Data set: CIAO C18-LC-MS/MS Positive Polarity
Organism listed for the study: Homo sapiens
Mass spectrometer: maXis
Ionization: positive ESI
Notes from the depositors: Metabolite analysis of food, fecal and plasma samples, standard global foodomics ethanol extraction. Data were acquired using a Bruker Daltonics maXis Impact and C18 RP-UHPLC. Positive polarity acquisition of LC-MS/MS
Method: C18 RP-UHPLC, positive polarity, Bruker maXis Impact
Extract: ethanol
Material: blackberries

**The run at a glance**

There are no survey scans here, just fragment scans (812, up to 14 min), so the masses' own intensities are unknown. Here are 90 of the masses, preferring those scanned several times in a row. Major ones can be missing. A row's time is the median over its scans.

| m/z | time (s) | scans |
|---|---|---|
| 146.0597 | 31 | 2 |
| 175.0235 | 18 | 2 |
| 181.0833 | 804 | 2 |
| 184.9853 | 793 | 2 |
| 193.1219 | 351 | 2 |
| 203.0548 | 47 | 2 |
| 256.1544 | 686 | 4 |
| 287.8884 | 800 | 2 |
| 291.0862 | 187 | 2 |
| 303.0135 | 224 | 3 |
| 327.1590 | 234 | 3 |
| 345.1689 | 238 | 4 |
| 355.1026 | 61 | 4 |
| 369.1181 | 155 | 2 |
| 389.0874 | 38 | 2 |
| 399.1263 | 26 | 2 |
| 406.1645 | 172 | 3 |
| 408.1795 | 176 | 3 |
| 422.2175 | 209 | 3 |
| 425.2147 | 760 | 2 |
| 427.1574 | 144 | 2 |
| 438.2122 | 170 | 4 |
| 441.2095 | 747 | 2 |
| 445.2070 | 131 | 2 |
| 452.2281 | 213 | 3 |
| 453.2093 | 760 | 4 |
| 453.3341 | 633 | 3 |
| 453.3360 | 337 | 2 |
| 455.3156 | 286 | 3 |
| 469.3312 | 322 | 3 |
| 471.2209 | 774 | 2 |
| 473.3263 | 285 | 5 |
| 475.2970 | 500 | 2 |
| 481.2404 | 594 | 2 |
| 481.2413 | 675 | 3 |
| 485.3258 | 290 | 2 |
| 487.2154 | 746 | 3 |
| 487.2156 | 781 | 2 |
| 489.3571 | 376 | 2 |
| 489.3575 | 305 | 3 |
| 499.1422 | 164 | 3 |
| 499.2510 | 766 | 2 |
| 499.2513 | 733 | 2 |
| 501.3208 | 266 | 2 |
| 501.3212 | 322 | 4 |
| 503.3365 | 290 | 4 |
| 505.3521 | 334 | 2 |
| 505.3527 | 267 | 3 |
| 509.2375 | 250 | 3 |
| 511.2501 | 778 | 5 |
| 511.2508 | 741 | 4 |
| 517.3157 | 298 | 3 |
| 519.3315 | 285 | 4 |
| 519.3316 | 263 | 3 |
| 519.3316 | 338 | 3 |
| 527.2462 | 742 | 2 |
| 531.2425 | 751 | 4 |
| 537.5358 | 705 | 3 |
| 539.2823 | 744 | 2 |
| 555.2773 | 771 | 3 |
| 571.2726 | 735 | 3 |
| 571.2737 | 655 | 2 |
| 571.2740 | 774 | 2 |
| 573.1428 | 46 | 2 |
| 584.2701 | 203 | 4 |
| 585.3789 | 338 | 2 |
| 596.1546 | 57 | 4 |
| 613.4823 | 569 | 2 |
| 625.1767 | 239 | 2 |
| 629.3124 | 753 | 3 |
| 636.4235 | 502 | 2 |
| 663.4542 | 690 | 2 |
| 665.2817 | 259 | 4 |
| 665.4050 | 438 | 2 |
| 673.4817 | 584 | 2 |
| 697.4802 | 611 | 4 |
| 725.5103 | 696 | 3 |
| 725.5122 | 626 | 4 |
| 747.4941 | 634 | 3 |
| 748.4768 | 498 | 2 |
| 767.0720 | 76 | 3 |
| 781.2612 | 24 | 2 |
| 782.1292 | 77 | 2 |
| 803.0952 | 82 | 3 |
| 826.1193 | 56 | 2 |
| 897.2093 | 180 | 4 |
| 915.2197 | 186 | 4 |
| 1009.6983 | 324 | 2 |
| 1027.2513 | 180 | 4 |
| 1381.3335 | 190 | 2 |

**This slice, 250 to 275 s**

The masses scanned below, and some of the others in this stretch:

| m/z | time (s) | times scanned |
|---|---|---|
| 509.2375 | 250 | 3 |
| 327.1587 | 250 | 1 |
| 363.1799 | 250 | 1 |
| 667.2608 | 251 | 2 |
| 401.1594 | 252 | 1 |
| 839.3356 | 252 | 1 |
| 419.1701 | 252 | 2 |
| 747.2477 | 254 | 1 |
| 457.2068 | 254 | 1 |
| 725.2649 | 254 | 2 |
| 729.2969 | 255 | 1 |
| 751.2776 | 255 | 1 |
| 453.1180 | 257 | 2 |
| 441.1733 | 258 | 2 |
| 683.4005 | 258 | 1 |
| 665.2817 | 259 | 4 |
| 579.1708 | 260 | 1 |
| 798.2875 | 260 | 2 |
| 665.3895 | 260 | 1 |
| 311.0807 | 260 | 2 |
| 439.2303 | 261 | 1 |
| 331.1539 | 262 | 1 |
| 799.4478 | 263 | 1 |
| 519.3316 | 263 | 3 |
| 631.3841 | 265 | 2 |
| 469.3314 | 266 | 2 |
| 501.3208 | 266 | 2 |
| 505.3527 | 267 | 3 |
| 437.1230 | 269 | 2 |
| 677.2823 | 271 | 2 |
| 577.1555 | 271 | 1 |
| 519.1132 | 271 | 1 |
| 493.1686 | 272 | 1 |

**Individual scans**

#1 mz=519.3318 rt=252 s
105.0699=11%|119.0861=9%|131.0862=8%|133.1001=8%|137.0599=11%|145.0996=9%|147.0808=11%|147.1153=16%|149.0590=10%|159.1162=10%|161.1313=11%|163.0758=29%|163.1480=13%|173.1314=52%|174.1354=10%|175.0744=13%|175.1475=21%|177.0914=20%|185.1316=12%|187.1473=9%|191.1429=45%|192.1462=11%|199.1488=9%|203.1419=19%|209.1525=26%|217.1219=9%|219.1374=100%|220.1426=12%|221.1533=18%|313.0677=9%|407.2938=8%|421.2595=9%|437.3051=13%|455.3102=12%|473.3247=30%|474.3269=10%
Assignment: Tentatively CC1(C)CCC2(C(=O)O)CCC3(C)C(=CCC4C5(C)CC(O)C(O)C(C)(C(=O)O)C5CCC43C)C2C1O or a related isomer (C30H46O7, [M+H]+). Confidence 0.52.
Peak formulas, by exact mass:
  m/z 105.0699 C8H9+
  m/z 119.0861 C9H11+
  m/z 131.0862 C10H11+
  m/z 133.1001 C10H13+
  m/z 137.0599 C8H9O2+
  m/z 147.0808 C10H11O+
  m/z 149.0590 C9H9O2+
  m/z 159.1162 C12H15+
  m/z 161.1313 C12H17+
  m/z 163.0758 C10H11O2+
  m/z 163.1480 C12H19+
  m/z 173.1314 C13H17+
  m/z 175.0744 C11H11O2+
  m/z 175.1475 C13H19+
  m/z 177.0914 C11H13O2+
  m/z 185.1316 C14H17+
  m/z 187.1473 C14H19+
  m/z 191.1429 C13H19O+
  m/z 203.1419 C14H19O+
  m/z 209.1525 C13H21O2+
  m/z 217.1219 C14H17O2+
  m/z 219.1374 C14H19O2+
  m/z 221.1533 C14H21O2+
  m/z 407.2938 C28H39O2+
  m/z 437.3051 C29H41O3+
  m/z 473.3247 C29H45O5+ (CH2O2 lost)

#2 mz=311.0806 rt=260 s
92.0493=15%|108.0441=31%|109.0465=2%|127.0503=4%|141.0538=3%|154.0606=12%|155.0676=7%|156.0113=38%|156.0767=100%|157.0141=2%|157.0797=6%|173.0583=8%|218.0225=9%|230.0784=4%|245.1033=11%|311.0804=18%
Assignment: Likely Sulfadimethoxine, COc1cc(NS(=O)(=O)c2ccc(N)cc2)nc(OC)n1 (C12H14N4O4S, [M+H]+). Confidence 0.79. Likely class: Benzene and substituted derivatives.
Ranked candidates for C12H14N4O4S [M+H]+:
  Sulfadimethoxine, COc1cc(NS(=O)(=O)c2ccc(N)cc2)nc(OC)n1 0.79
  sulphamoprine, COc1cc(OC)nc(NS(=O)(=O)c2ccc(N)cc2)n1 0.09
  Sulfadoxine, COc1ncnc(NS(=O)(=O)c2ccc(N)cc2)c1OC 0.05
  none of these 0.07
Peak formulas, by exact mass:
  m/z 92.0493 C6H6N+ from *c1ccc(N)cc1
  m/z 108.0441 C6H6NO+
  m/z 127.0503 C5H7N2O2+
  m/z 154.0606 C6H8N3O2+ from *Nc1cc(OC)nc(OC)n1
  m/z 156.0113 C6H6NO2S+ from *S(=O)(=O)c1ccc(N)cc1
  m/z 156.0767 C6H10N3O2+ from *Nc1cc(OC)nc(OC)n1
  m/z 218.0225 C6H8N3O4S+ from *S(=O)(=O)Nc1cc(OC)nc(OC)n1
  m/z 245.1033 C12H13N4O2+ (H2O2S lost)
  m/z 311.0804 precursor

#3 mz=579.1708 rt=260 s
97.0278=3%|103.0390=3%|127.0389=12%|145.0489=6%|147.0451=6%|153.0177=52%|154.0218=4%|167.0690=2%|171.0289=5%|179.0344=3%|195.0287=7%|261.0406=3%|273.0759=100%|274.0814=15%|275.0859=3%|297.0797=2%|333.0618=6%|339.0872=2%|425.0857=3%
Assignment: C27H31O14+; most likely C27H30O14 as [M+H]+. No structure assigned. Confidence 0.97.
Ranked candidates for C27H30O14 [M+H]+:
  CC(O)(CC(=O)O)CC(=O)OCC1OC(Oc2cc(O)c3c(c2)OC(c2ccc(O)cc2)CC3=O)C(O)C(O)C1O (in silico) 0.20
  none of these 0.80
Peak formulas, by exact mass:
  m/z 127.0389 C6H7O3+
  m/z 145.0489 C6H9O4+
  m/z 153.0177 C7H5O4+
  m/z 171.0289 C7H7O5+
  m/z 195.0287 C9H7O5+
  m/z 273.0759 C15H13O5+

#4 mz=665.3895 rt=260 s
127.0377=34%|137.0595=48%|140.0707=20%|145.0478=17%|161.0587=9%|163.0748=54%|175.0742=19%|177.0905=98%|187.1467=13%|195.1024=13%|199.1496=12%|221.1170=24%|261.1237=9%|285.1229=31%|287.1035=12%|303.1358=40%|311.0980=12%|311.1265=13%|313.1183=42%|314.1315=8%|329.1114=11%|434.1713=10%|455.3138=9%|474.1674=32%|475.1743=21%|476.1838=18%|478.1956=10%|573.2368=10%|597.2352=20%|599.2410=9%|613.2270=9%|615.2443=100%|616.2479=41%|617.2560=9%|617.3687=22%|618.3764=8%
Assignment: Best ion formula, uncertain: C36H57O11+.

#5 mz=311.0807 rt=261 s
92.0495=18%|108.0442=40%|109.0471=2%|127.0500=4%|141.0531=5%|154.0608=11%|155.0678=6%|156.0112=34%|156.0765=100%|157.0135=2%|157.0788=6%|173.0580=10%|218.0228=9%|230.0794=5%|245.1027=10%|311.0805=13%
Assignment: Likely Sulfadimethoxine, COc1cc(NS(=O)(=O)c2ccc(N)cc2)nc(OC)n1 (C12H14N4O4S, [M+H]+). Confidence 0.79.
Ranked candidates for C12H14N4O4S [M+H]+:
  Sulfadimethoxine, COc1cc(NS(=O)(=O)c2ccc(N)cc2)nc(OC)n1 0.79
  sulphamoprine, COc1cc(OC)nc(NS(=O)(=O)c2ccc(N)cc2)n1 0.09
  Sulfadoxine, COc1ncnc(NS(=O)(=O)c2ccc(N)cc2)c1OC 0.05
  none of these 0.07
Peak formulas, by exact mass:
  m/z 92.0495 C6H6N+ from *c1ccc(N)cc1
  m/z 108.0442 C6H6NO+
  m/z 154.0608 C6H8N3O2+ from *Nc1cc(OC)nc(OC)n1
  m/z 156.0112 C6H6NO2S+ from *S(=O)(=O)c1ccc(N)cc1
  m/z 156.0765 C6H10N3O2+ from *Nc1cc(OC)nc(OC)n1
  m/z 173.0580 C9H7N3O+•
  m/z 218.0228 C6H8N3O4S+ from *S(=O)(=O)Nc1cc(OC)nc(OC)n1
  m/z 245.1027 C12H13N4O2+ (H2O2S lost)
  m/z 311.0805 precursor

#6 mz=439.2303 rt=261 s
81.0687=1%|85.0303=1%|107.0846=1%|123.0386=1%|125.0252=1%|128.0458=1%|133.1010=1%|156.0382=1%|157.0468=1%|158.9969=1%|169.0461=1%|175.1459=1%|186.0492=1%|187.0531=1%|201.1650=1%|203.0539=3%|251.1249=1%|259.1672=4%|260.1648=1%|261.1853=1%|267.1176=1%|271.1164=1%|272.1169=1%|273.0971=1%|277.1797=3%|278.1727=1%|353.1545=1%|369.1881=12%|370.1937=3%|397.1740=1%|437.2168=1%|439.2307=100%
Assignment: C21H36NaO8+; most likely C21H36O8 as [M+Na]+. No structure assigned. Confidence 0.90.
Peak formulas, by exact mass:
  m/z 107.0846 C8H11+
  m/z 133.1010 C10H13+
  m/z 157.0468 C5H10NaO4+
  m/z 169.0461 C6H10NaO4+
  m/z 203.0539 C8H11O6+
  m/z 251.1249 C12H20NaO4+
  m/z 259.1672 C15H24NaO2+
  m/z 261.1853 C17H25O2+
  m/z 271.1164 C13H19O6+
  m/z 273.0971 C12H17O7+
  m/z 277.1797 C17H25O3+
  m/z 369.1881 C17H30NaO7+ (C4H6O lost)
  m/z 439.2307 precursor

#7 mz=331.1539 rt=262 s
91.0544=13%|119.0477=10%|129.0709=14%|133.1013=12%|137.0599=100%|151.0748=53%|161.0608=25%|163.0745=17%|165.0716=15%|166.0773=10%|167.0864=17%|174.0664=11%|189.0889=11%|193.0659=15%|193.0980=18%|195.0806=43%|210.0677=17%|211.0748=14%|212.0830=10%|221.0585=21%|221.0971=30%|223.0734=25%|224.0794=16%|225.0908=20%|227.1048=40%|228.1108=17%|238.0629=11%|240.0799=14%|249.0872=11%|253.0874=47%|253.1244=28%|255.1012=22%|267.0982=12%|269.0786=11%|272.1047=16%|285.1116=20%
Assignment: Best ion formula, uncertain: C19H23O5+. This spectrum alone may not be enough to confirm it.

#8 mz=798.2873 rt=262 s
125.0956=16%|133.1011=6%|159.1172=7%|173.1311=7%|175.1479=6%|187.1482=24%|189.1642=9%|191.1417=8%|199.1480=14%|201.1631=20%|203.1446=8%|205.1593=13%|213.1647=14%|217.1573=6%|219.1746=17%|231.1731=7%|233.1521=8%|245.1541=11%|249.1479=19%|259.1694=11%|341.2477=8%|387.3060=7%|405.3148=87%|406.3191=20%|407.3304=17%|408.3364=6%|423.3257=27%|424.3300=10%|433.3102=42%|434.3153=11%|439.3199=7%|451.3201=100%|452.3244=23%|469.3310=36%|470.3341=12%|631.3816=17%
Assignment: Small ions: 133.1011 C10H13+, 125.0956 C8H13O+.

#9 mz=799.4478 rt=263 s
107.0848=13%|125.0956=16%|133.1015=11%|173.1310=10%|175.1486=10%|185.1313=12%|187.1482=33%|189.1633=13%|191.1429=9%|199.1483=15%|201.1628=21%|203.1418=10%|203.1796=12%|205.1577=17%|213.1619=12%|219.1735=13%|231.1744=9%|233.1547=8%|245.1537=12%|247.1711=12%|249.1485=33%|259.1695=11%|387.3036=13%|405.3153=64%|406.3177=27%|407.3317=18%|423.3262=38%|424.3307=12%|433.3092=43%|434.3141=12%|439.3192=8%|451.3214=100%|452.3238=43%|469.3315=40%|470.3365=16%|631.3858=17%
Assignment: C41H67O15+; most likely C41H66O15 as [M+H]+. No structure assigned. Confidence 0.98.
Peak formulas, by exact mass:
  m/z 107.0848 C8H11+
  m/z 125.0956 C8H13O+
  m/z 133.1015 C10H13+
  m/z 175.1486 C13H19+
  m/z 185.1313 C14H17+
  m/z 187.1482 C14H19+
  m/z 189.1633 C14H21+
  m/z 191.1429 C13H19O+
  m/z 199.1483 C15H19+
  m/z 201.1628 C15H21+
  m/z 203.1418 C14H19O+
  m/z 203.1796 C15H23+
  m/z 205.1577 C14H21O+
  m/z 219.1735 C15H23O+
  m/z 231.1744 C16H23O+
  m/z 245.1537 C16H21O2+
  m/z 249.1485 C15H21O3+
  m/z 259.1695 C17H23O2+
  m/z 387.3036 C29H39+
  m/z 405.3153 C29H41O+
  m/z 423.3262 C29H43O2+
  m/z 433.3092 C30H41O2+
  m/z 439.3192 C29H43O3+
  m/z 451.3214 C30H43O3+
  m/z 469.3315 C30H45O4+

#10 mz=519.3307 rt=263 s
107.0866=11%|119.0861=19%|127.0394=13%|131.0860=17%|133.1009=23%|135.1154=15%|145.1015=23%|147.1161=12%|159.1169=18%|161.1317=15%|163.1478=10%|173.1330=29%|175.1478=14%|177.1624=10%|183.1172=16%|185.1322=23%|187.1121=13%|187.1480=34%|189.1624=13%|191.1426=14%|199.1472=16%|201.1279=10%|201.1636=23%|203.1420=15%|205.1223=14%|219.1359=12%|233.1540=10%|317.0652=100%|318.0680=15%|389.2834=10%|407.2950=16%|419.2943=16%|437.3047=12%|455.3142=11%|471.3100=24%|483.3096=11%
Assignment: C30H47O7+; most likely C30H46O7 as [M+H]+. No structure assigned. Confidence 0.89.
Peak formulas, by exact mass:
  m/z 119.0861 C9H11+
  m/z 127.0394 C6H7O3+
  m/z 131.0860 C10H11+
  m/z 133.1009 C10H13+
  m/z 145.1015 C11H13+
  m/z 147.1161 C11H15+
  m/z 159.1169 C12H15+
  m/z 161.1317 C12H17+
  m/z 163.1478 C12H19+
  m/z 173.1330 C13H17+
  m/z 175.1478 C13H19+
  m/z 183.1172 C14H15+
  m/z 185.1322 C14H17+
  m/z 187.1121 C13H15O+
  m/z 187.1480 C14H19+
  m/z 189.1624 C14H21+
  m/z 191.1426 C13H19O+
  m/z 199.1472 C15H19+
  m/z 201.1279 C14H17O+
  m/z 201.1636 C15H21+
  m/z 203.1420 C14H19O+
  m/z 205.1223 C13H17O2+
  m/z 233.1540 C15H21O2+
  m/z 389.2834 C28H37O+
  m/z 407.2950 C28H39O2+
  m/z 419.2943 C29H39O2+
  m/z 437.3047 C29H41O3+
  m/z 455.3142 C29H43O4+ (CH2O2 + H2O lost)
  m/z 471.3100 C29H43O5+ (CH4O2 lost)
  m/z 483.3096 C30H43O5+ (2 H2O lost)

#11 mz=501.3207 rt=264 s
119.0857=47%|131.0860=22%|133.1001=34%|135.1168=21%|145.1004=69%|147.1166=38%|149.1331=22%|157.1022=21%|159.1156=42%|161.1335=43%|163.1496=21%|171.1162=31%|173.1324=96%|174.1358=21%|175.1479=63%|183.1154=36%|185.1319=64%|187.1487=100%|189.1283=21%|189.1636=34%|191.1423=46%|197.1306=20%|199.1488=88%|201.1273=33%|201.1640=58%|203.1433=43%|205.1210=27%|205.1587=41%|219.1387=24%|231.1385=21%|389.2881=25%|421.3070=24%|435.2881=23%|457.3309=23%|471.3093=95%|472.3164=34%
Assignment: C30H45O6+; most likely C30H44O6 as [M+H]+. No structure assigned. Confidence 0.76.
Peak formulas, by exact mass:
  m/z 119.0857 C9H11+
  m/z 131.0860 C10H11+
  m/z 133.1001 C10H13+
  m/z 135.1168 C10H15+
  m/z 145.1004 C11H13+
  m/z 147.1166 C11H15+
  m/z 149.1331 C11H17+
  m/z 159.1156 C12H15+
  m/z 171.1162 C13H15+
  m/z 173.1324 C13H17+
  m/z 175.1479 C13H19+
  m/z 183.1154 C14H15+
  m/z 185.1319 C14H17+
  m/z 187.1487 C14H19+
  m/z 189.1636 C14H21+
  m/z 191.1423 C13H19O+
  m/z 201.1273 C14H17O+
  m/z 201.1640 C15H21+
  m/z 203.1433 C14H19O+
  m/z 205.1210 C13H17O2+
  m/z 205.1587 C14H21O+
  m/z 435.2881 C29H39O3+
  m/z 457.3309 C29H45O4+ (CO2 lost)
  m/z 471.3093 C29H43O5+ (CH2O lost)
  m/z 472.3164 C29H44O5+•

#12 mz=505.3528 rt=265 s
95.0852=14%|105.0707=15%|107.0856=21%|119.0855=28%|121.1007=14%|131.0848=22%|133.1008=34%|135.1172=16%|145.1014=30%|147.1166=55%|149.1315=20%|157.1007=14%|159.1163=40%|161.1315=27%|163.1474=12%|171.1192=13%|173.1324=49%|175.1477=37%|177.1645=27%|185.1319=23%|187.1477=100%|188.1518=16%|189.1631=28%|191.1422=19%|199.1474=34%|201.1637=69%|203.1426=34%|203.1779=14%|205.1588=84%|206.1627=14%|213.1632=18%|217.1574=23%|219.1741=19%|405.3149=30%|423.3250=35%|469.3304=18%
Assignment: C30H49O6+; most likely C30H48O6 as [M+H]+. No structure assigned. Confidence 0.98.
Ranked candidates for C30H48O6 [M+H]+:
  Myrianthic acid, CC1CCC2(C(=O)O)CCC3(C)C(=CCC4C5(C)CC(O)C(O)C(C)(CO)C5CCC43C)C2C1(C)O 0.15
  Arjungenin, CC1(C)CCC2(C(=O)O)CCC3(C)C(=CCC4C5(C)CC(O)C(O)C(C)(CO)C5CCC43C)C2C1O 0.10
  1,2,3,19-Tetrahydroxyurs-12-en-28-oic acid, CC1CCC2(C(=O)O)CCC3(C)C(=CCC4C5(C)C(O)C(O)C(O)C(C)(C)C5CCC43C)C2C1(C)O 0.04
  none of these 0.71
Peak formulas, by exact mass:
  m/z 95.0852 C7H11+
  m/z 107.0856 C8H11+
  m/z 119.0855 C9H11+
  m/z 121.1007 C9H13+
  m/z 131.0848 C10H11+
  m/z 133.1008 C10H13+
  m/z 135.1172 C10H15+
  m/z 145.1014 C11H13+
  m/z 147.1166 C11H15+
  m/z 149.1315 C11H17+
  m/z 157.1007 C12H13+
  m/z 159.1163 C12H15+
  m/z 161.1315 C12H17+
  m/z 163.1474 C12H19+
  m/z 173.1324 C13H17+
  m/z 175.1477 C13H19+
  m/z 185.1319 C14H17+
  m/z 187.1477 C14H19+
  m/z 189.1631 C14H21+
  m/z 191.1422 C13H19O+
  m/z 199.1474 C15H19+
  m/z 201.1637 C15H21+
  m/z 203.1426 C14H19O+
  m/z 205.1588 C14H21O+
  m/z 213.1632 C16H21+
  m/z 217.1574 C15H21O+
  m/z 219.1741 C15H23O+
  m/z 405.3149 C29H41O+
  m/z 423.3250 C29H43O2+
  m/z 469.3304 C30H45O4+ (2 H2O lost)

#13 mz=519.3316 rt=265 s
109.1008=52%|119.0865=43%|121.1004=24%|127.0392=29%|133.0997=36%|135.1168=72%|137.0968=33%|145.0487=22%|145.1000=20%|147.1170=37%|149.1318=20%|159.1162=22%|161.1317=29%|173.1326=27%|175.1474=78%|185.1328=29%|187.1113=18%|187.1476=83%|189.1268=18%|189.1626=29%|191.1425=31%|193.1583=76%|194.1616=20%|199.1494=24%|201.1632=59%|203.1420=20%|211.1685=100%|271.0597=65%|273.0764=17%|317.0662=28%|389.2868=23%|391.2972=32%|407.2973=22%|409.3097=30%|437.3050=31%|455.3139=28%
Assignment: Best ion formula, uncertain: C30H47O7+. Confidence 0.86.
Peak formulas, by exact mass:
  m/z 109.1008 C8H13+
  m/z 121.1004 C9H13+
  m/z 127.0392 C6H7O3+
  m/z 135.1168 C10H15+
  m/z 145.0487 C6H9O4+
  m/z 145.1000 C11H13+
  m/z 147.1170 C11H15+
  m/z 149.1318 C11H17+
  m/z 159.1162 C12H15+
  m/z 161.1317 C12H17+
  m/z 173.1326 C13H17+
  m/z 175.1474 C13H19+
  m/z 185.1328 C14H17+
  m/z 187.1113 C13H15O+
  m/z 187.1476 C14H19+
  m/z 189.1268 C13H17O+
  m/z 189.1626 C14H21+
  m/z 191.1425 C13H19O+
  m/z 193.1583 C13H21O+
  m/z 201.1632 C15H21+
  m/z 203.1420 C14H19O+
  m/z 211.1685 C13H23O2+
  m/z 271.0597 C15H11O5+
  m/z 391.2972 C28H39O+
  m/z 409.3097 C28H41O2+
  m/z 437.3050 C29H41O3+
  m/z 455.3139 C29H43O4+ (CH2O2 + H2O lost)

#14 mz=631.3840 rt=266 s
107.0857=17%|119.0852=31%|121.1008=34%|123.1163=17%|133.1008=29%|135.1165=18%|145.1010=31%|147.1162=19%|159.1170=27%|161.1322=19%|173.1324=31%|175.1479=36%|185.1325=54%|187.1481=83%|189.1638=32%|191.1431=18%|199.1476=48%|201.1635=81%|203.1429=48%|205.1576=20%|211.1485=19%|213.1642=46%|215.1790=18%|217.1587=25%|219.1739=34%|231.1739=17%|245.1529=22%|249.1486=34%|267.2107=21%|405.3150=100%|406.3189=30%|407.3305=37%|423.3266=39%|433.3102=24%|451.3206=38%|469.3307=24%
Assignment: Ion formula C36H55O9+; adduct and structure open. Confidence 0.97.
Peak formulas, by exact mass:
  m/z 107.0857 C8H11+
  m/z 119.0852 C9H11+
  m/z 121.1008 C9H13+
  m/z 123.1163 C9H15+
  m/z 133.1008 C10H13+
  m/z 135.1165 C10H15+
  m/z 145.1010 C11H13+
  m/z 147.1162 C11H15+
  m/z 159.1170 C12H15+
  m/z 161.1322 C12H17+
  m/z 173.1324 C13H17+
  m/z 175.1479 C13H19+
  m/z 185.1325 C14H17+
  m/z 187.1481 C14H19+
  m/z 189.1638 C14H21+
  m/z 191.1431 C13H19O+
  m/z 199.1476 C15H19+
  m/z 201.1635 C15H21+
  m/z 203.1429 C14H19O+
  m/z 205.1576 C14H21O+
  m/z 211.1485 C16H19+
  m/z 213.1642 C16H21+
  m/z 215.1790 C16H23+
  m/z 217.1587 C15H21O+
  m/z 219.1739 C15H23O+
  m/z 231.1739 C16H23O+
  m/z 245.1529 C16H21O2+
  m/z 249.1486 C15H21O3+
  m/z 267.2107 C20H27+
  m/z 405.3150 C29H41O+
  m/z 407.3305 C29H43O+
  m/z 433.3102 C30H41O2+
  m/z 451.3206 C30H43O3+
  m/z 469.3307 C30H45O4+

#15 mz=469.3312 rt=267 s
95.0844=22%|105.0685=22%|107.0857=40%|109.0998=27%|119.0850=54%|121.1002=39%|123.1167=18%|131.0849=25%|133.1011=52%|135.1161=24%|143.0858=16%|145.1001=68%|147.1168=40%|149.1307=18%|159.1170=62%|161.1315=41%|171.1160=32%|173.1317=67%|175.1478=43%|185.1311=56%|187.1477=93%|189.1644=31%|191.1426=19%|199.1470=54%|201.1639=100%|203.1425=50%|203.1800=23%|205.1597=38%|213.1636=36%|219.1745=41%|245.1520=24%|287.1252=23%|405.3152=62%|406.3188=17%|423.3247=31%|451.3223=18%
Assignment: Comes out with scan 12, and the two masses fit one molecule, C30H48O6, as [M+H]+ there and [M+H-2H2O]+ here. That would make the ion C30H45O4+.
Peak formulas, by exact mass:
  m/z 95.0844 C7H11+
  m/z 107.0857 C8H11+
  m/z 119.0850 C9H11+
  m/z 121.1002 C9H13+
  m/z 123.1167 C9H15+
  m/z 131.0849 C10H11+
  m/z 133.1011 C10H13+
  m/z 135.1161 C10H15+
  m/z 143.0858 C11H11+
  m/z 145.1001 C11H13+
  m/z 147.1168 C11H15+
  m/z 159.1170 C12H15+
  m/z 161.1315 C12H17+
  m/z 171.1160 C13H15+
  m/z 173.1317 C13H17+
  m/z 175.1478 C13H19+
  m/z 185.1311 C14H17+
  m/z 187.1477 C14H19+
  m/z 189.1644 C14H21+
  m/z 191.1426 C13H19O+
  m/z 199.1470 C15H19+
  m/z 201.1639 C15H21+
  m/z 203.1425 C14H19O+
  m/z 213.1636 C16H21+
  m/z 219.1745 C15H23O+
  m/z 405.3152 C29H41O+ (CH2O2 + H2O lost)
  m/z 423.3247 C29H43O2+ (CH2O2 lost)

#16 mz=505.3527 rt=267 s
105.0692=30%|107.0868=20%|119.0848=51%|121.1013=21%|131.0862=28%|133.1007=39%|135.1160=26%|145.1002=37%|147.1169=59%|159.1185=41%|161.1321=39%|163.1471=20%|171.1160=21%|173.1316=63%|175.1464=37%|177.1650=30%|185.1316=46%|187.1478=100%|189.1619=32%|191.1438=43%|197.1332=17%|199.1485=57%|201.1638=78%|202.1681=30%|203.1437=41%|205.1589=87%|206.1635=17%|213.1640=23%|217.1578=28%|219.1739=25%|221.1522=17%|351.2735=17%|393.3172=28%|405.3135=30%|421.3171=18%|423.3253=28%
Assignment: C30H49O6+; most likely C30H48O6 as [M+H]+. No structure assigned. Confidence 0.97.
Ranked candidates for C30H48O6 [M+H]+:
  Myrianthic acid, CC1CCC2(C(=O)O)CCC3(C)C(=CCC4C5(C)CC(O)C(O)C(C)(CO)C5CCC43C)C2C1(C)O 0.15
  Arjungenin, CC1(C)CCC2(C(=O)O)CCC3(C)C(=CCC4C5(C)CC(O)C(O)C(C)(CO)C5CCC43C)C2C1O 0.10
  1,2,3,19-Tetrahydroxyurs-12-en-28-oic acid, CC1CCC2(C(=O)O)CCC3(C)C(=CCC4C5(C)C(O)C(O)C(O)C(C)(C)C5CCC43C)C2C1(C)O 0.04
  none of these 0.71
Peak formulas, by exact mass:
  m/z 105.0692 C8H9+
  m/z 119.0848 C9H11+
  m/z 121.1013 C9H13+
  m/z 133.1007 C10H13+
  m/z 135.1160 C10H15+
  m/z 145.1002 C11H13+
  m/z 147.1169 C11H15+
  m/z 161.1321 C12H17+
  m/z 163.1471 C12H19+
  m/z 171.1160 C13H15+
  m/z 173.1316 C13H17+
  m/z 185.1316 C14H17+
  m/z 187.1478 C14H19+
  m/z 199.1485 C15H19+
  m/z 201.1638 C15H21+
  m/z 205.1589 C14H21O+
  m/z 213.1640 C16H21+
  m/z 217.1578 C15H21O+
  m/z 219.1739 C15H23O+
  m/z 221.1522 C14H21O2+
  m/z 351.2735 C18H39O6+
  m/z 405.3135 C29H41O+
  m/z 423.3253 C29H43O2+

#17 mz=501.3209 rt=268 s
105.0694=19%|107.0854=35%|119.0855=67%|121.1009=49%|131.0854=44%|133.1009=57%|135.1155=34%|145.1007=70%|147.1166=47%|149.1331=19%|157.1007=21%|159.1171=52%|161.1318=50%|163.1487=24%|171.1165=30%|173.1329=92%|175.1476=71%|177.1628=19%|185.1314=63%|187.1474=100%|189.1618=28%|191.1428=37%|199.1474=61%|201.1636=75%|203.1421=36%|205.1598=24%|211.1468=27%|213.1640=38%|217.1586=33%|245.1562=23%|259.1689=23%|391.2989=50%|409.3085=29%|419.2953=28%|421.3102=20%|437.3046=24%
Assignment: C30H45O6+; most likely C30H44O6 as [M+H]+. No structure assigned. Confidence 0.85.
Peak formulas, by exact mass:
  m/z 105.0694 C8H9+
  m/z 107.0854 C8H11+
  m/z 119.0855 C9H11+
  m/z 121.1009 C9H13+
  m/z 131.0854 C10H11+
  m/z 133.1009 C10H13+
  m/z 145.1007 C11H13+
  m/z 147.1166 C11H15+
  m/z 149.1331 C11H17+
  m/z 157.1007 C12H13+
  m/z 159.1171 C12H15+
  m/z 161.1318 C12H17+
  m/z 163.1487 C12H19+
  m/z 171.1165 C13H15+
  m/z 173.1329 C13H17+
  m/z 175.1476 C13H19+
  m/z 177.1628 C13H21+
  m/z 185.1314 C14H17+
  m/z 187.1474 C14H19+
  m/z 191.1428 C13H19O+
  m/z 199.1474 C15H19+
  m/z 201.1636 C15H21+
  m/z 203.1421 C14H19O+
  m/z 211.1468 C16H19+
  m/z 213.1640 C16H21+
  m/z 217.1586 C15H21O+
  m/z 259.1689 C17H23O2+
  m/z 391.2989 C28H39O+
  m/z 409.3085 C28H41O2+ (C2H4O4 lost)
  m/z 421.3102 C29H41O2+ (CH4O4 lost)
  m/z 437.3046 C29H41O3+ (CH2O2 + H2O lost)

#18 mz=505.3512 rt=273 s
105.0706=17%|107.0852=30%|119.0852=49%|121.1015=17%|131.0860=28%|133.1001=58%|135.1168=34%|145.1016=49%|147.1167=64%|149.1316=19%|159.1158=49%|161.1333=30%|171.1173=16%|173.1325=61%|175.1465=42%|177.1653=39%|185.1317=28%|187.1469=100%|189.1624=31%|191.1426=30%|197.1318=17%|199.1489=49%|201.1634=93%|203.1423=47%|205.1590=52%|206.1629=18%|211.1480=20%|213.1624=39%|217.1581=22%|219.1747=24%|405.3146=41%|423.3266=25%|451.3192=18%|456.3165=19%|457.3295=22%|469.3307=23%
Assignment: C30H49O6+; most likely C30H48O6 as [M+H]+. No structure assigned. Confidence 0.97. Likely class: Prenol lipids.
Ranked candidates for C30H48O6 [M+H]+:
  Myrianthic acid, CC1CCC2(C(=O)O)CCC3(C)C(=CCC4C5(C)CC(O)C(O)C(C)(CO)C5CCC43C)C2C1(C)O 0.15
  Arjungenin, CC1(C)CCC2(C(=O)O)CCC3(C)C(=CCC4C5(C)CC(O)C(O)C(C)(CO)C5CCC43C)C2C1O 0.10
  1,2,3,19-Tetrahydroxyurs-12-en-28-oic acid, CC1CCC2(C(=O)O)CCC3(C)C(=CCC4C5(C)C(O)C(O)C(O)C(C)(C)C5CCC43C)C2C1(C)O 0.04
  none of these 0.71
Peak formulas, by exact mass:
  m/z 105.0706 C8H9+
  m/z 107.0852 C8H11+
  m/z 119.0852 C9H11+
  m/z 121.1015 C9H13+
  m/z 131.0860 C10H11+
  m/z 133.1001 C10H13+
  m/z 135.1168 C10H15+
  m/z 145.1016 C11H13+
  m/z 147.1167 C11H15+
  m/z 149.1316 C11H17+
  m/z 159.1158 C12H15+
  m/z 171.1173 C13H15+
  m/z 173.1325 C13H17+
  m/z 185.1317 C14H17+
  m/z 187.1469 C14H19+
  m/z 189.1624 C14H21+
  m/z 191.1426 C13H19O+
  m/z 197.1318 C15H17+
  m/z 201.1634 C15H21+
  m/z 203.1423 C14H19O+
  m/z 205.1590 C14H21O+
  m/z 211.1480 C16H19+
  m/z 213.1624 C16H21+
  m/z 217.1581 C15H21O+
  m/z 219.1747 C15H23O+
  m/z 405.3146 C29H41O+
  m/z 451.3192 C30H43O3+ (3 H2O lost)
  m/z 457.3295 C29H45O4+ (CH4O2 lost)
  m/z 469.3307 C30H45O4+ (2 H2O lost)

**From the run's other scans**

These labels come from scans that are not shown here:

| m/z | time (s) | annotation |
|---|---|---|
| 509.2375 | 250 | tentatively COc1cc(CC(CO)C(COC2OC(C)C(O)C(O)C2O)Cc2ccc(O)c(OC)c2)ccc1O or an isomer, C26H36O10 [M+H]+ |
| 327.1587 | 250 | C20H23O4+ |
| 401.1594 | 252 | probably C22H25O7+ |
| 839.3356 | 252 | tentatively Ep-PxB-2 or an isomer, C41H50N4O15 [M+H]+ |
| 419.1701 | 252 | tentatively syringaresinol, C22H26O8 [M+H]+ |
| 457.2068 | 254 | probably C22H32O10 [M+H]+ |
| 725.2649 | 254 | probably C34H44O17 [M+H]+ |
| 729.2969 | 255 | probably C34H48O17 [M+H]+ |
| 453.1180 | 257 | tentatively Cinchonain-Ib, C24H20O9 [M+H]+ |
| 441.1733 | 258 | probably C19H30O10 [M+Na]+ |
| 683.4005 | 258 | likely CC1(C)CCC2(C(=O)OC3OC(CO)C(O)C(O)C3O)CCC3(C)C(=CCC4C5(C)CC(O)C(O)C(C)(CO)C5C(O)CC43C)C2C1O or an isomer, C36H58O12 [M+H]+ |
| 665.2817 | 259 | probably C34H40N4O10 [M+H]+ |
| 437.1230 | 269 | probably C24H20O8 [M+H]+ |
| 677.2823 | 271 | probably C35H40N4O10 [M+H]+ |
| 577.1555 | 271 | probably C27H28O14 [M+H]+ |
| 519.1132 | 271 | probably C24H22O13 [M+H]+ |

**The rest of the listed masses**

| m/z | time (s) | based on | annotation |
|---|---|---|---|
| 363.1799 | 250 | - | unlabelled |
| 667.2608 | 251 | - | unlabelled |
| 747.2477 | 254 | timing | probably [M+Na]+ of the molecule that gives 725.2649 (C34H44O17) |
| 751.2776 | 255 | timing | probably [M+Na]+ of the molecule that gives 729.2969 (C34H48O17) |
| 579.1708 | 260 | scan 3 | probably C27H30O14 [M+H]+ |
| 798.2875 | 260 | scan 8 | unlabelled |
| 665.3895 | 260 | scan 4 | tentatively C36H57O11+ |
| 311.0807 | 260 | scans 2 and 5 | likely Sulfadimethoxine, C12H14N4O4S [M+H]+, often an added standard |
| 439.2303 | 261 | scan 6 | probably C21H36O8 [M+Na]+ |
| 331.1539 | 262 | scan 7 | tentatively C19H23O5+ |
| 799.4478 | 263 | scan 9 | probably C41H66O15 [M+H]+ |
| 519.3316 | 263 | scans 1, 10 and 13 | tentatively CC1(C)CCC2(C(=O)O)CCC3(C)C(=CCC4C5(C)CC(O)C(O)C(C)(C(=O)O)C5CCC43C)C2C1O or an isomer, C30H46O7 [M+H]+ |
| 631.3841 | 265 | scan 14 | C36H55O9+ |
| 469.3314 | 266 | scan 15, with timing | probably [M+H-2H2O]+ of the molecule that gives 505.3527 (C30H48O6) |
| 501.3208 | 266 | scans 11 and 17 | probably C30H44O6 [M+H]+ |
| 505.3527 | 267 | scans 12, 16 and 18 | probably C30H48O6 [M+H]+ |
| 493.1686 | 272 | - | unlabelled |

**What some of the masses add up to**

- At 254 s, 2 masses probably come from one molecule, C34H44O17: 725.2649 [M+H]+ and 747.2477 [M+Na]+.
- At 255 s, 2 masses probably come from one molecule, C34H48O17: 729.2969 [M+H]+ and 751.2776 [M+Na]+.
- At 267 s, 2 masses probably come from one molecule, C30H48O6: 505.3527 [M+H]+ and 469.3314 [M+H-2H2O]+.